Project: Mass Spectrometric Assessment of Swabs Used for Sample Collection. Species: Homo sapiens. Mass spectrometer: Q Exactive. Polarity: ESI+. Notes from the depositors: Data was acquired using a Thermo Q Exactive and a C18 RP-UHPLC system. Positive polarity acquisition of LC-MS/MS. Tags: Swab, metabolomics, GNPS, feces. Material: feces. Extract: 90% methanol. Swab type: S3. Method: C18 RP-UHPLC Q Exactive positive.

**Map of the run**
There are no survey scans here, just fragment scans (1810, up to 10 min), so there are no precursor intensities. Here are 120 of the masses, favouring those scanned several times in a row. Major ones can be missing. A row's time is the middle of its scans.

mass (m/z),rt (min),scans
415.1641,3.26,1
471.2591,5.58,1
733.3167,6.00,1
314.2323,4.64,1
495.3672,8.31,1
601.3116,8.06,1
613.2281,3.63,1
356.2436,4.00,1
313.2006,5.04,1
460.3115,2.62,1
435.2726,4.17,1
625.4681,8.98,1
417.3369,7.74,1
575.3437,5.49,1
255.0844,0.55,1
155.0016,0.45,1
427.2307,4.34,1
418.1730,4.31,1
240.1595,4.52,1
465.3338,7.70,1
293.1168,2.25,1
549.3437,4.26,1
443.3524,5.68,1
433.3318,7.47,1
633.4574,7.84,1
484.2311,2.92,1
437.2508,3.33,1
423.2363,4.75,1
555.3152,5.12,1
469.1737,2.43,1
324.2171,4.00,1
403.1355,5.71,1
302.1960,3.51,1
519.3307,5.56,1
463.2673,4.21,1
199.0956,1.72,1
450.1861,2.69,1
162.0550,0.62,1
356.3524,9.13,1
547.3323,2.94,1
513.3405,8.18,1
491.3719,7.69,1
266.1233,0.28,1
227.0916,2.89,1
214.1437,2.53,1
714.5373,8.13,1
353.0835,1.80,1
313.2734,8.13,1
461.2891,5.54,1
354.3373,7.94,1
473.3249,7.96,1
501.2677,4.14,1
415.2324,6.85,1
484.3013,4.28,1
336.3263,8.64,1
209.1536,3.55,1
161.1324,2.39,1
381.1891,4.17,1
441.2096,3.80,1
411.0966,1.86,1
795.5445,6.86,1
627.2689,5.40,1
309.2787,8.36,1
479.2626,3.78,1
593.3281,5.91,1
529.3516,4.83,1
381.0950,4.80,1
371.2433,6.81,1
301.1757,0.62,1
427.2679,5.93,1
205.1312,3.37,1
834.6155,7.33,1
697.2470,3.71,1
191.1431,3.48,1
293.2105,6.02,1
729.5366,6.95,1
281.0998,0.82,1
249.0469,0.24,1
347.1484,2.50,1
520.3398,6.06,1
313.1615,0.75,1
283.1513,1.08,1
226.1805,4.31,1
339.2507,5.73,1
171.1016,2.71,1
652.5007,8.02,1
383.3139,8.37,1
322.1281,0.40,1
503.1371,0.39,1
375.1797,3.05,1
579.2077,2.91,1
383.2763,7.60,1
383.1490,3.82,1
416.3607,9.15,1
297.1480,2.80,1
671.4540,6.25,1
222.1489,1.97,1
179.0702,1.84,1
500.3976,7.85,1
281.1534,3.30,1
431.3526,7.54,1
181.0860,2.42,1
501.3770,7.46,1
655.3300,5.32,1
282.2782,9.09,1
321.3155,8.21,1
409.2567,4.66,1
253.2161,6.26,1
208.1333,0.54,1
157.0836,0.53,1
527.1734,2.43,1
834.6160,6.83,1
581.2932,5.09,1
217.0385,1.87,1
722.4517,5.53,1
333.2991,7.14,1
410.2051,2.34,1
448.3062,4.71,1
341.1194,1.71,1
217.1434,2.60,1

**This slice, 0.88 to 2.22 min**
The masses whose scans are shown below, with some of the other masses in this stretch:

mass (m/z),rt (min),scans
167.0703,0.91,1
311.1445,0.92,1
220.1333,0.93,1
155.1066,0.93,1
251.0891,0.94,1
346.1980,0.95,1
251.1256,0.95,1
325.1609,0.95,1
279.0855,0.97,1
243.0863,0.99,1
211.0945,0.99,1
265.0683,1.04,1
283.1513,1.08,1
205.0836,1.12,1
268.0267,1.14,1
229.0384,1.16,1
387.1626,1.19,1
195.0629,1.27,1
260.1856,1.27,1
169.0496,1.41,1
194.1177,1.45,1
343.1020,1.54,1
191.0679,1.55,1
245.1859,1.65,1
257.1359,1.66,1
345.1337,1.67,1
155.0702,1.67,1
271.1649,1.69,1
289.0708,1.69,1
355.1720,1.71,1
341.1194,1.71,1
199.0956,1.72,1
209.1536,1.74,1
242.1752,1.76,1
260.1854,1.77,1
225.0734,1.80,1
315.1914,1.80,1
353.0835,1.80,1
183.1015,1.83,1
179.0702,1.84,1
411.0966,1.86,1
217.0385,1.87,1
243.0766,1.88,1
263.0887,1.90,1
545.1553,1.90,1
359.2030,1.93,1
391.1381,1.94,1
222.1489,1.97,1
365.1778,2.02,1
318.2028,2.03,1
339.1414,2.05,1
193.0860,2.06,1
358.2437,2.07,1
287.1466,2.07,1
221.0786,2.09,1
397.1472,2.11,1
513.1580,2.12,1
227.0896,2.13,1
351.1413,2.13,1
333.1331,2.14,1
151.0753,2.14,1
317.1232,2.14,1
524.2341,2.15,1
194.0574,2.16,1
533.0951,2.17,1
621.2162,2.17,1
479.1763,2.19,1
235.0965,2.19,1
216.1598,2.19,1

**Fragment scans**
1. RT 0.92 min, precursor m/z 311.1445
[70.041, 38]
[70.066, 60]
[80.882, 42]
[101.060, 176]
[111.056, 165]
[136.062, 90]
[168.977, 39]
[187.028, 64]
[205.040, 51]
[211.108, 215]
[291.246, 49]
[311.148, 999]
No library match. Tentative formulas, best first: C11H23N2O8+, score 0.38. Fragments with one fitting formula: 136.062 C5H6N5+, 111.056 C5H7N2O+, 101.060 C5H9O2+, 70.066 C4H8N+.

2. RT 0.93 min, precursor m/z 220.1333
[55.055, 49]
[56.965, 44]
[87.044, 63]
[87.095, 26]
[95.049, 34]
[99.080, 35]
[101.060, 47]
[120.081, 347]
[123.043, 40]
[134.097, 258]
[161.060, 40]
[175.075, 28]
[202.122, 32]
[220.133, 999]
Composition C13H18NO2+; not identified further. Estimated probability 0.99.
Peak formulas, by exact mass: 220.133 = C13H18NO2+ precursor; 175.075 = C11H11O2+ (loss of C2H7N); 161.060 = C10H9O2+ (loss of C3H9N); 134.097 = C9H12N+ (loss of C4H6O2); 120.081 = C8H10N+; 101.060 = C5H9O2+; 99.080 = C6H11O+; 95.049 = C6H7O+; 87.044 = C4H7O2+; 55.055 = C4H7+

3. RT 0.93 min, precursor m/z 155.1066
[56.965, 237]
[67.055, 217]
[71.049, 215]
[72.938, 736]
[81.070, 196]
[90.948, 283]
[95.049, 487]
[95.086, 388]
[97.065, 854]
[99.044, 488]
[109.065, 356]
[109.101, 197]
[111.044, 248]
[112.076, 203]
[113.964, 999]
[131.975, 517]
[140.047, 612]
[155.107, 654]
C9H15O2+; most likely C9H14O2 as [M+H]+. No structure assigned. Estimated probability 0.84.
Peak formulas, by exact mass: 155.107 = C9H15O2+ precursor; 111.044 = C6H7O2+ (loss of C3H8); 109.101 = C8H13+ (loss of CH2O2); 109.065 = C7H9O+ (loss of C2H6O); 99.044 = C5H7O2+ (loss of C4H8); 97.065 = C6H9O+ (loss of C3H6O); 95.086 = C7H11+ (loss of C2H4O2); 95.049 = C6H7O+ (loss of C3H8O); 81.070 = C6H9+ (loss of C3H6O2); 71.049 = C4H7O+ (loss of C5H8O); 67.055 = C5H7+ (loss of C4H8O2)

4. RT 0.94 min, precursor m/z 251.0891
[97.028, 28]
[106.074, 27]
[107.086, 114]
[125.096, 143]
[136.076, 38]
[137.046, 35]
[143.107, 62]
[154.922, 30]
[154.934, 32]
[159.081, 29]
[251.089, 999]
Ion formula probably C11H16NaO5+. Another ion of the same compound would help confirm this. Estimated probability 0.70.
Peak formulas, by exact mass: 251.089 = C11H16NaO5+ precursor; 159.081 = C11H11O+; 143.107 = C8H15O2+; 107.086 = C8H11+; 97.028 = C5H5O2+

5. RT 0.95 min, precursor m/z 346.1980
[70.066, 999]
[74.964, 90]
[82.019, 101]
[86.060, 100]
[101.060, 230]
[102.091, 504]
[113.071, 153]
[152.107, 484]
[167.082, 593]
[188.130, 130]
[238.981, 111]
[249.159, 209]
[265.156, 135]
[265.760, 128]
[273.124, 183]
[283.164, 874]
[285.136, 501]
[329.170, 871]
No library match. No formula scored well. Fragments with one fitting formula: 167.082 C8H11N2O2+, 152.107 C9H14NO+, 113.071 C5H9N2O+, 102.091 C5H12NO+, 101.060 C5H9O2+, 86.060 C4H8NO+, 70.066 C4H8N+.

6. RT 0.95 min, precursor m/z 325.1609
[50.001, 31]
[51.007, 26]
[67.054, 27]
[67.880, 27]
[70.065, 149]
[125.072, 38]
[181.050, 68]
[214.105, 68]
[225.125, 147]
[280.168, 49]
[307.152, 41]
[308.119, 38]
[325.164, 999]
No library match. No formula scored well. Precursor loses H2O to 307.152. Fragments with one fitting formula: 125.072 C6H9N2O+, 70.065 C4H8N+, 67.054 C5H7+.

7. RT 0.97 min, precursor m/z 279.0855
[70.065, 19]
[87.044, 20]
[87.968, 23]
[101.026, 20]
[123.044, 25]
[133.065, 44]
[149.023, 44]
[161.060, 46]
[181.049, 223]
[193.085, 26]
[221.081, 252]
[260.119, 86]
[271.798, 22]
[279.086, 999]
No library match. No formula scored well. Precursor loses C3H2O3 to 193.085. Fragments with one fitting formula: 123.044 C7H7O2+, 87.044 C4H7O2+, 70.065 C4H8N+.

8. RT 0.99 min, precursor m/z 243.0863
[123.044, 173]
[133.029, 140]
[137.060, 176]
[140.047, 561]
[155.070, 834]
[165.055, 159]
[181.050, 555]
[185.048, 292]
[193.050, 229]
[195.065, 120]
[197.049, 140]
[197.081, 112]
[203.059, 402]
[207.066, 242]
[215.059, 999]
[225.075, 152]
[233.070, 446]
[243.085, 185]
C11H15O6+; most likely C11H14O6 as [M+H]+. No structure assigned. Estimated probability 1.00. Likely class: Organooxygen compounds.
Structure candidates for C11H14O6 [M+H]+, most likely first: 2,3-dihydroxy-1-(4-hydroxy-3,5-dimethoxyphenyl)propan-1-one, COc1cc(C(=O)C(O)CO)cc(OC)c1O 0.43; COc1cc(C(=O)C(O)CO)cc(CO)c1O 0.04; not listed 0.53
Peak formulas, by exact mass: 243.085 = C11H15O6+ precursor; 225.075 = C11H13O5+ (loss of H2O); 207.066 = C11H11O4+ (loss of 2 H2O); 197.081 = C10H13O4+ (loss of CH2O2); 195.065 = C10H11O4+ (loss of CH4O2); 193.050 = C10H9O4+; 181.050 = C9H9O4+ (loss of C2H6O2); 165.055 = C9H9O3+ (loss of C2H6O3); 155.070 = C8H11O3+ (loss of C3H4O3); 140.047 = C7H8O3+•; 137.060 = C8H9O2+; 133.029 = C8H5O2+; 123.044 = C7H7O2+

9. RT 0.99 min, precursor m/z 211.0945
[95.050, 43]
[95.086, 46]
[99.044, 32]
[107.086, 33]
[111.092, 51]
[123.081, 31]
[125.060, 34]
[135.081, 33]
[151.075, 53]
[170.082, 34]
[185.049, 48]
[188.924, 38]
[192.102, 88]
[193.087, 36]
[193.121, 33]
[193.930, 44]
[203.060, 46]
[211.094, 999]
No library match. No formula scored well. Fragments with one fitting formula: 170.082 C8H12NO3+, 125.060 C7H9O2+, 99.044 C5H7O2+, 95.086 C7H11+.

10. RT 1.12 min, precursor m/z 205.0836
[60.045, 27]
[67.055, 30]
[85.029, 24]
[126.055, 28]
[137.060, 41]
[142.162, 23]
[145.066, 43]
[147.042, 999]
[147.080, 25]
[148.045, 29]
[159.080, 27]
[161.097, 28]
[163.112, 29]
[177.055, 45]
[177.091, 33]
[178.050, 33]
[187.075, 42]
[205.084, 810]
Composition C10H14NaO3+; not identified further. Estimated probability 0.96.
Structure candidates for C10H14O3 [M+Na]+, most likely first: 2,2,6-trimethyl-7,7a-dihydro-3aH-1,3-benzodioxol-4-one, CC1=CC(=O)C2OC(C)(C)OC2C1 0.08; 2,2-dimethyl-4,4a,8,8a-tetrahydro-1,3-benzodioxin-5-one, CC1(C)OCC2C(=O)C=CCC2O1 0.05; 2,2,3a-trimethyl-4,7a-dihydro-1,3-benzodioxol-5-one, CC1(C)OC2C=CC(=O)CC2(C)O1 0.04; 2,2,7a-trimethyl-3a,4-dihydro-1,3-benzodioxol-5-one, CC1(C)OC2CC(=O)C=CC2(C)O1 0.04; not listed 0.79
Peak formulas, by exact mass: 205.084 = C10H14NaO3+ precursor; 147.042 = C7H8NaO2+ (loss of C3H6O); 145.066 = C10H9O+; 137.060 = C8H9O2+ (loss of C2H5NaO)

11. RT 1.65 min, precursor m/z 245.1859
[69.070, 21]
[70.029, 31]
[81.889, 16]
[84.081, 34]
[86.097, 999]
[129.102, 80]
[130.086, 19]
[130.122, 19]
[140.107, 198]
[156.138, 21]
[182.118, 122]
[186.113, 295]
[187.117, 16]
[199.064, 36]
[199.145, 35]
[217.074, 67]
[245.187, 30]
Composition C12H25N2O3+; not identified further. Estimated probability 0.99. Likely class: Carboxylic acids and derivatives.
Peak formulas, by exact mass: 245.187 = C12H25N2O3+ precursor; 186.113 = C9H16NO3+ (loss of C3H9N); 182.118 = C10H16NO2+; 140.107 = C8H14NO+; 129.102 = C6H13N2O+; 86.097 = C5H12N+

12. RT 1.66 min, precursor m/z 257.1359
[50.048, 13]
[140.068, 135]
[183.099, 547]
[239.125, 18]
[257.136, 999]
C11H22NaO5+; most likely C11H22O5 as [M+Na]+. No structure assigned. Estimated probability 0.99.
Peak formulas, by exact mass: 257.136 = C11H22NaO5+ precursor; 183.099 = C8H16NaO3+ (loss of C3H6O2)

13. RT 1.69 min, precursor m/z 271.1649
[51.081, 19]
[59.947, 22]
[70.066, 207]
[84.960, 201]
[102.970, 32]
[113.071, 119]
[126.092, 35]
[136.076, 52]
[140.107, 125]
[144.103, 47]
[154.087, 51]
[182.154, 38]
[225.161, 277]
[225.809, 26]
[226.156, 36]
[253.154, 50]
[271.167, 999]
Composition C13H23N2O4+; not identified further. Estimated probability 0.96. Likely class: Carboxylic acids and derivatives.
Peak formulas, by exact mass: 271.167 = C13H23N2O4+ precursor; 253.154 = C13H21N2O3+ (loss of H2O); 225.161 = C12H21N2O2+ (loss of CH2O2); 182.154 = C11H20NO+ (loss of C2H3NO3); 154.087 = C8H12NO2+; 144.103 = C7H14NO2+; 140.107 = C8H14NO+; 136.076 = C8H10NO+; 126.092 = C7H12NO+; 113.071 = C5H9N2O+; 70.066 = C4H8N+

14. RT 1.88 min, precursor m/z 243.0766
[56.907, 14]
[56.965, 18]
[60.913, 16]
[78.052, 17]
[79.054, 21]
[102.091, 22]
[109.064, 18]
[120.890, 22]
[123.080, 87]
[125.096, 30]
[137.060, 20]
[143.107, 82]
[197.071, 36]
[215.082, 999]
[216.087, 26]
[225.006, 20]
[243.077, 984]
C13H11N2O3+; most likely C13H10N2O3 as [M+H]+. No structure assigned. Estimated probability 0.96.
Peak formulas, by exact mass: 243.077 = C13H11N2O3+ precursor; 215.082 = C12H11N2O2+ (loss of CO)

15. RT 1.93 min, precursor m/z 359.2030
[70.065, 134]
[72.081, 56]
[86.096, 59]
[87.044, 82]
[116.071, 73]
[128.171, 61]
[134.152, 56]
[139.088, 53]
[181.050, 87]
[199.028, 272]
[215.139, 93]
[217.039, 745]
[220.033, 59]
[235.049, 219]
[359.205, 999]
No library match. No formula scored well. Fragments with one fitting formula: 116.071 C5H10NO2+, 87.044 C4H7O2+, 86.096 C5H12N+, 72.081 C4H10N+, 70.065 C4H8N+.

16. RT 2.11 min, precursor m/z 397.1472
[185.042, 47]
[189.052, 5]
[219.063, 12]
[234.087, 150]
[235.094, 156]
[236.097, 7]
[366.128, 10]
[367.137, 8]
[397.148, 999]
[M+Na]+ of C17H26O9; a weak lead is Dihydrosyringin, COc1cc(CCCO)cc(OC)c1OC1OC(CO)C(O)C(O)C1O or something close to it. Estimated probability 0.54.
Peak formulas, by exact mass: 397.148 = C17H26NaO9+ precursor; 367.137 = C16H24NaO8+ (loss of CH2O); 235.094 = C11H16NaO4+; 234.087 = C11H15NaO4+•; 219.063 = C10H12NaO4+; 185.042 = C6H10NaO5+

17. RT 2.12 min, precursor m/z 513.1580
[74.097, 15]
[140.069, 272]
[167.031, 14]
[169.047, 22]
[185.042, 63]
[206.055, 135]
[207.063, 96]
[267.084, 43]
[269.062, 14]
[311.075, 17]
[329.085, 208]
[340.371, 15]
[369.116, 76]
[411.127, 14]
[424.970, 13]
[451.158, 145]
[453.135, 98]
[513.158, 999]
C21H30NaO13+; most likely C21H30O13 as [M+Na]+. No structure assigned. Estimated probability 0.98.
Structure candidates for C21H30O13 [M+Na]+, most likely first: COc1cc(CO)cc(OC)c1OC1OC(COC(=O)CC(C)(O)CC(=O)O)C(O)C(O)C1O (in silico) 0.15; COc1cc(OC2OC(COC(=O)CC(C)(O)CC(=O)O)C(O)C(O)C2O)cc(OC)c1OC (in silico) 0.06; not listed 0.79
Peak formulas, by exact mass: 513.158 = C21H30NaO13+ precursor; 451.158 = C20H28NaO10+ (loss of CH2O3); 411.127 = C17H24NaO10+; 369.116 = C15H22NaO9+; 329.085 = C12H18NaO9+; 311.075 = C12H16NaO8+; 267.084 = C11H16NaO6+; 207.063 = C9H12NaO4+; 206.055 = C9H11NaO4+•; 185.042 = C6H10NaO5+; 169.047 = C6H10NaO4+; 167.031 = C6H8NaO4+

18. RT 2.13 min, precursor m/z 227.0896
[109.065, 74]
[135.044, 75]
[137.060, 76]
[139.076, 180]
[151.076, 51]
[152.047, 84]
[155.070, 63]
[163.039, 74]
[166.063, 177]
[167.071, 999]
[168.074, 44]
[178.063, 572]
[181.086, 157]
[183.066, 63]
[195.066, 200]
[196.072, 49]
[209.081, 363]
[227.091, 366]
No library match. No formula scored well. Fragments with one fitting formula: 155.070 C8H11O3+, 109.065 C7H9O+.

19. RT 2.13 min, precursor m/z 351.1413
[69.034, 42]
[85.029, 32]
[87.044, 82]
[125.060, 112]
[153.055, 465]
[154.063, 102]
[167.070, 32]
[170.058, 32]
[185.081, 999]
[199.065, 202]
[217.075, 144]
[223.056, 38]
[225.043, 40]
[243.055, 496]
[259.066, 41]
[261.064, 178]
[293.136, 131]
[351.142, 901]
[M+Na]+ of C16H24O7; a weak lead is CC(O)CCc1ccc(OC2OC(CO)C(O)C(O)C2O)cc1 or something close to it. Another ion of the same compound would help confirm this. Estimated probability 0.57.
Peak formulas, by exact mass: 351.142 = C16H24NaO7+ precursor; 293.136 = C14H22NaO5+ (loss of C2H2O2); 185.081 = C9H13O4+; 154.063 = C8H10O3+•; 153.055 = C8H9O3+; 125.060 = C7H9O2+; 87.044 = C4H7O2+; 69.034 = C4H5O+

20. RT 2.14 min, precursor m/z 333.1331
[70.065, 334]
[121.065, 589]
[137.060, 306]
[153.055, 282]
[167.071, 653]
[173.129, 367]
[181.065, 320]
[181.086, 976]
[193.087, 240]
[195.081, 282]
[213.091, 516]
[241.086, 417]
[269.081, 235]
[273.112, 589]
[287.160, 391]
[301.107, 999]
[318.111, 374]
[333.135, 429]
Possibly a dimer of the ion at 167.071. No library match. No formula scored well. Precursor loses CH4O to 301.107, C2H4O2 to 273.112. Fragments with one fitting formula: 173.129 C8H17N2O2+, 153.055 C8H9O3+, 137.060 C8H9O2+, 121.065 C8H9O+, 70.065 C4H8N+.

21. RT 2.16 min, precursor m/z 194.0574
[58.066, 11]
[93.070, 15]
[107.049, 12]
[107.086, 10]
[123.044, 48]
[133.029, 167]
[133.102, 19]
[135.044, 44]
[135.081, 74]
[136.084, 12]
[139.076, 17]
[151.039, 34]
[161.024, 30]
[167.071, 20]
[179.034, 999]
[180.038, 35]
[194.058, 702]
Probably not a sample metabolite as such: calcium adduct ion, CaC4H14N2O4+. Estimated probability 0.63.

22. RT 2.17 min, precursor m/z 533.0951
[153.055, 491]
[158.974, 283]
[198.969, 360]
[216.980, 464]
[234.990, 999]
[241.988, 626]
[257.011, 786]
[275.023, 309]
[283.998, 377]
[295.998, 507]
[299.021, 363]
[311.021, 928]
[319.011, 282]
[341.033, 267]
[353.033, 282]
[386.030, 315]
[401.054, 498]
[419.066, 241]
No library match. No formula scored well. Precursor loses C5H8O4 to 401.054, C6H12O6 to 353.033. Fragments with one fitting formula: 153.055 C8H9O3+.

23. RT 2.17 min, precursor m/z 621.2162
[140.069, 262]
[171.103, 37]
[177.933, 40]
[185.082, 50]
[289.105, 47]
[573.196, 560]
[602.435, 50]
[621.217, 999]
Composition C28H38NaO14+; not identified further. This scan alone may not settle the call. Estimated probability 0.91.
Peak formulas, by exact mass: 621.217 = C28H38NaO14+ precursor; 573.196 = C27H34NaO12+ (loss of CH4O2); 289.105 = C14H18NaO5+

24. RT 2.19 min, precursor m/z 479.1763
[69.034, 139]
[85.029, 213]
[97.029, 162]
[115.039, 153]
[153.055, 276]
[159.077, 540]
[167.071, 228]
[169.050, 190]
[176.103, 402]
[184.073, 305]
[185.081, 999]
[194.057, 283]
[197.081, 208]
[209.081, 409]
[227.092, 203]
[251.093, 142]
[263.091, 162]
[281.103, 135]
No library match. No formula scored well. Fragments with one fitting formula: 169.050 C8H9O4+, 159.077 C6H11N2O3+, 153.055 C8H9O3+, 115.039 C5H7O3+, 97.029 C5H5O2+, 85.029 C4H5O2+, 69.034 C4H5O+.

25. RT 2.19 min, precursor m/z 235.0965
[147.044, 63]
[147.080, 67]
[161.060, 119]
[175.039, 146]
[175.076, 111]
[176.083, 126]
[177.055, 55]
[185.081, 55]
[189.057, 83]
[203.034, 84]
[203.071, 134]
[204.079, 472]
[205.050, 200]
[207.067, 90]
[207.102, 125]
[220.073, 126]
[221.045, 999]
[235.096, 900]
Composition C13H15O4+; not identified further. Estimated probability 1.00.
Structure candidates for C13H16O5 [M+H-H2O]+, most likely first: Methyl 3,4,5-trimethoxycinnamate, COC(=O)C=Cc1cc(OC)c(OC)c(OC)c1 0.15; not listed 0.85
Peak formulas, by exact mass: 235.096 = C13H15O4+ precursor; 220.073 = C12H12O4+•; 207.102 = C12H15O3+ (loss of CO); 205.050 = C11H9O4+ (loss of C2H6); 204.079 = C12H12O3+•; 203.071 = C12H11O3+ (loss of CH4O); 185.081 = C9H13O4+ (loss of C4H2); 177.055 = C10H9O3+ (loss of C3H6O); 176.083 = C11H12O2+•; 175.076 = C11H11O2+ (loss of C2H4O2); 175.039 = C10H7O3+ (loss of C3H8O); 161.060 = C10H9O2+ (loss of C3H6O2); 147.080 = C10H11O+ (loss of C3H4O3); 147.044 = C9H7O2+ (loss of C4H8O2)

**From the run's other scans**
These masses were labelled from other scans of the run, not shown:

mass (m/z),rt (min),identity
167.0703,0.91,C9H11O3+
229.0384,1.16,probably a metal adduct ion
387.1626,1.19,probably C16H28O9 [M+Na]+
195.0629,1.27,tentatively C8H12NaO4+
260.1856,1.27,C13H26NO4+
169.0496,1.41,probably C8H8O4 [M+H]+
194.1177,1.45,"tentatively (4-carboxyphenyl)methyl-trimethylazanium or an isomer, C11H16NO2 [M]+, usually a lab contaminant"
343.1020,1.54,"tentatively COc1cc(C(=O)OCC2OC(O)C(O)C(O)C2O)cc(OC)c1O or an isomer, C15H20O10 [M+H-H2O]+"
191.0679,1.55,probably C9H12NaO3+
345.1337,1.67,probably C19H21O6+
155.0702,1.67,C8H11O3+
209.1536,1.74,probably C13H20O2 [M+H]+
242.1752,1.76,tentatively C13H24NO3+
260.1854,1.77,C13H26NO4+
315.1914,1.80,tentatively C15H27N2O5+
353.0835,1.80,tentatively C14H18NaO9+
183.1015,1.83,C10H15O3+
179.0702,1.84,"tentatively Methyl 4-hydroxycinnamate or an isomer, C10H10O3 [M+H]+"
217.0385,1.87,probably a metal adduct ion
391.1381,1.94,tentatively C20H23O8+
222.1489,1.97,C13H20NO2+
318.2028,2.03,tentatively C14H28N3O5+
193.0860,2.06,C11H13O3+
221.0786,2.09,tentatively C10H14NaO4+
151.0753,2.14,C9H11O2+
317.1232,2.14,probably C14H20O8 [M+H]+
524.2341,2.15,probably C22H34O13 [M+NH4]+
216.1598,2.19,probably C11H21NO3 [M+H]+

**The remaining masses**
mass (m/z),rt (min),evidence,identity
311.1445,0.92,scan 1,unlabelled
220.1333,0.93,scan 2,C13H18NO2+
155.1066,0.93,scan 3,probably C9H14O2 [M+H]+
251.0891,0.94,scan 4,tentatively C11H16NaO5+
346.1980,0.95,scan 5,unlabelled
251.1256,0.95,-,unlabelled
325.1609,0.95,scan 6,unlabelled
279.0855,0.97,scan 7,unlabelled
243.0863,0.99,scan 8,probably C11H14O6 [M+H]+
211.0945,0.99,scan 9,unlabelled
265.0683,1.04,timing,probably [M+Na]+ of the molecule that gives 243.0863 (C11H14O6)
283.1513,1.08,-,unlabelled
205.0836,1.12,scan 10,C10H14NaO3+
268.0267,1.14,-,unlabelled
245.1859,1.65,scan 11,C12H25N2O3+
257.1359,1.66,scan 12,probably C11H22O5 [M+Na]+
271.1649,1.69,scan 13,C13H23N2O4+
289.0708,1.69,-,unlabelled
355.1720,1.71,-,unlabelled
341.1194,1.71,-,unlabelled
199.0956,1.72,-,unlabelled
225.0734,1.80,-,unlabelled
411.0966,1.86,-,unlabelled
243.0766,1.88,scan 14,probably C13H10N2O3 [M+H]+
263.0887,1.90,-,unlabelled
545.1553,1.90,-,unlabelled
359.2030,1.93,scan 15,unlabelled
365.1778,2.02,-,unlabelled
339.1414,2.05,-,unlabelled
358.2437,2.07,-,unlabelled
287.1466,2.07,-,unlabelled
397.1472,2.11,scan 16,"tentatively Dihydrosyringin or an isomer, C17H26O9 [M+Na]+"
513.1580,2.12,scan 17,probably C21H30O13 [M+Na]+
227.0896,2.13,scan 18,unlabelled
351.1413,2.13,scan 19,"tentatively CC(O)CCc1ccc(OC2OC(CO)C(O)C(O)C2O)cc1 or an isomer, C16H24O7 [M+Na]+"
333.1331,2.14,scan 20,unlabelled
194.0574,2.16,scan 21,probably a calcium adduct ion
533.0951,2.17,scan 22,unlabelled
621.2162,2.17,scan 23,probably C28H38NaO14+
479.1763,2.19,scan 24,unlabelled
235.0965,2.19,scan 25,C13H15O4+

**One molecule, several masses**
- At 0.99 min, 2 masses probably come from one molecule, C11H14O6: 243.0863 [M+H]+ and 265.0683 [M+Na]+.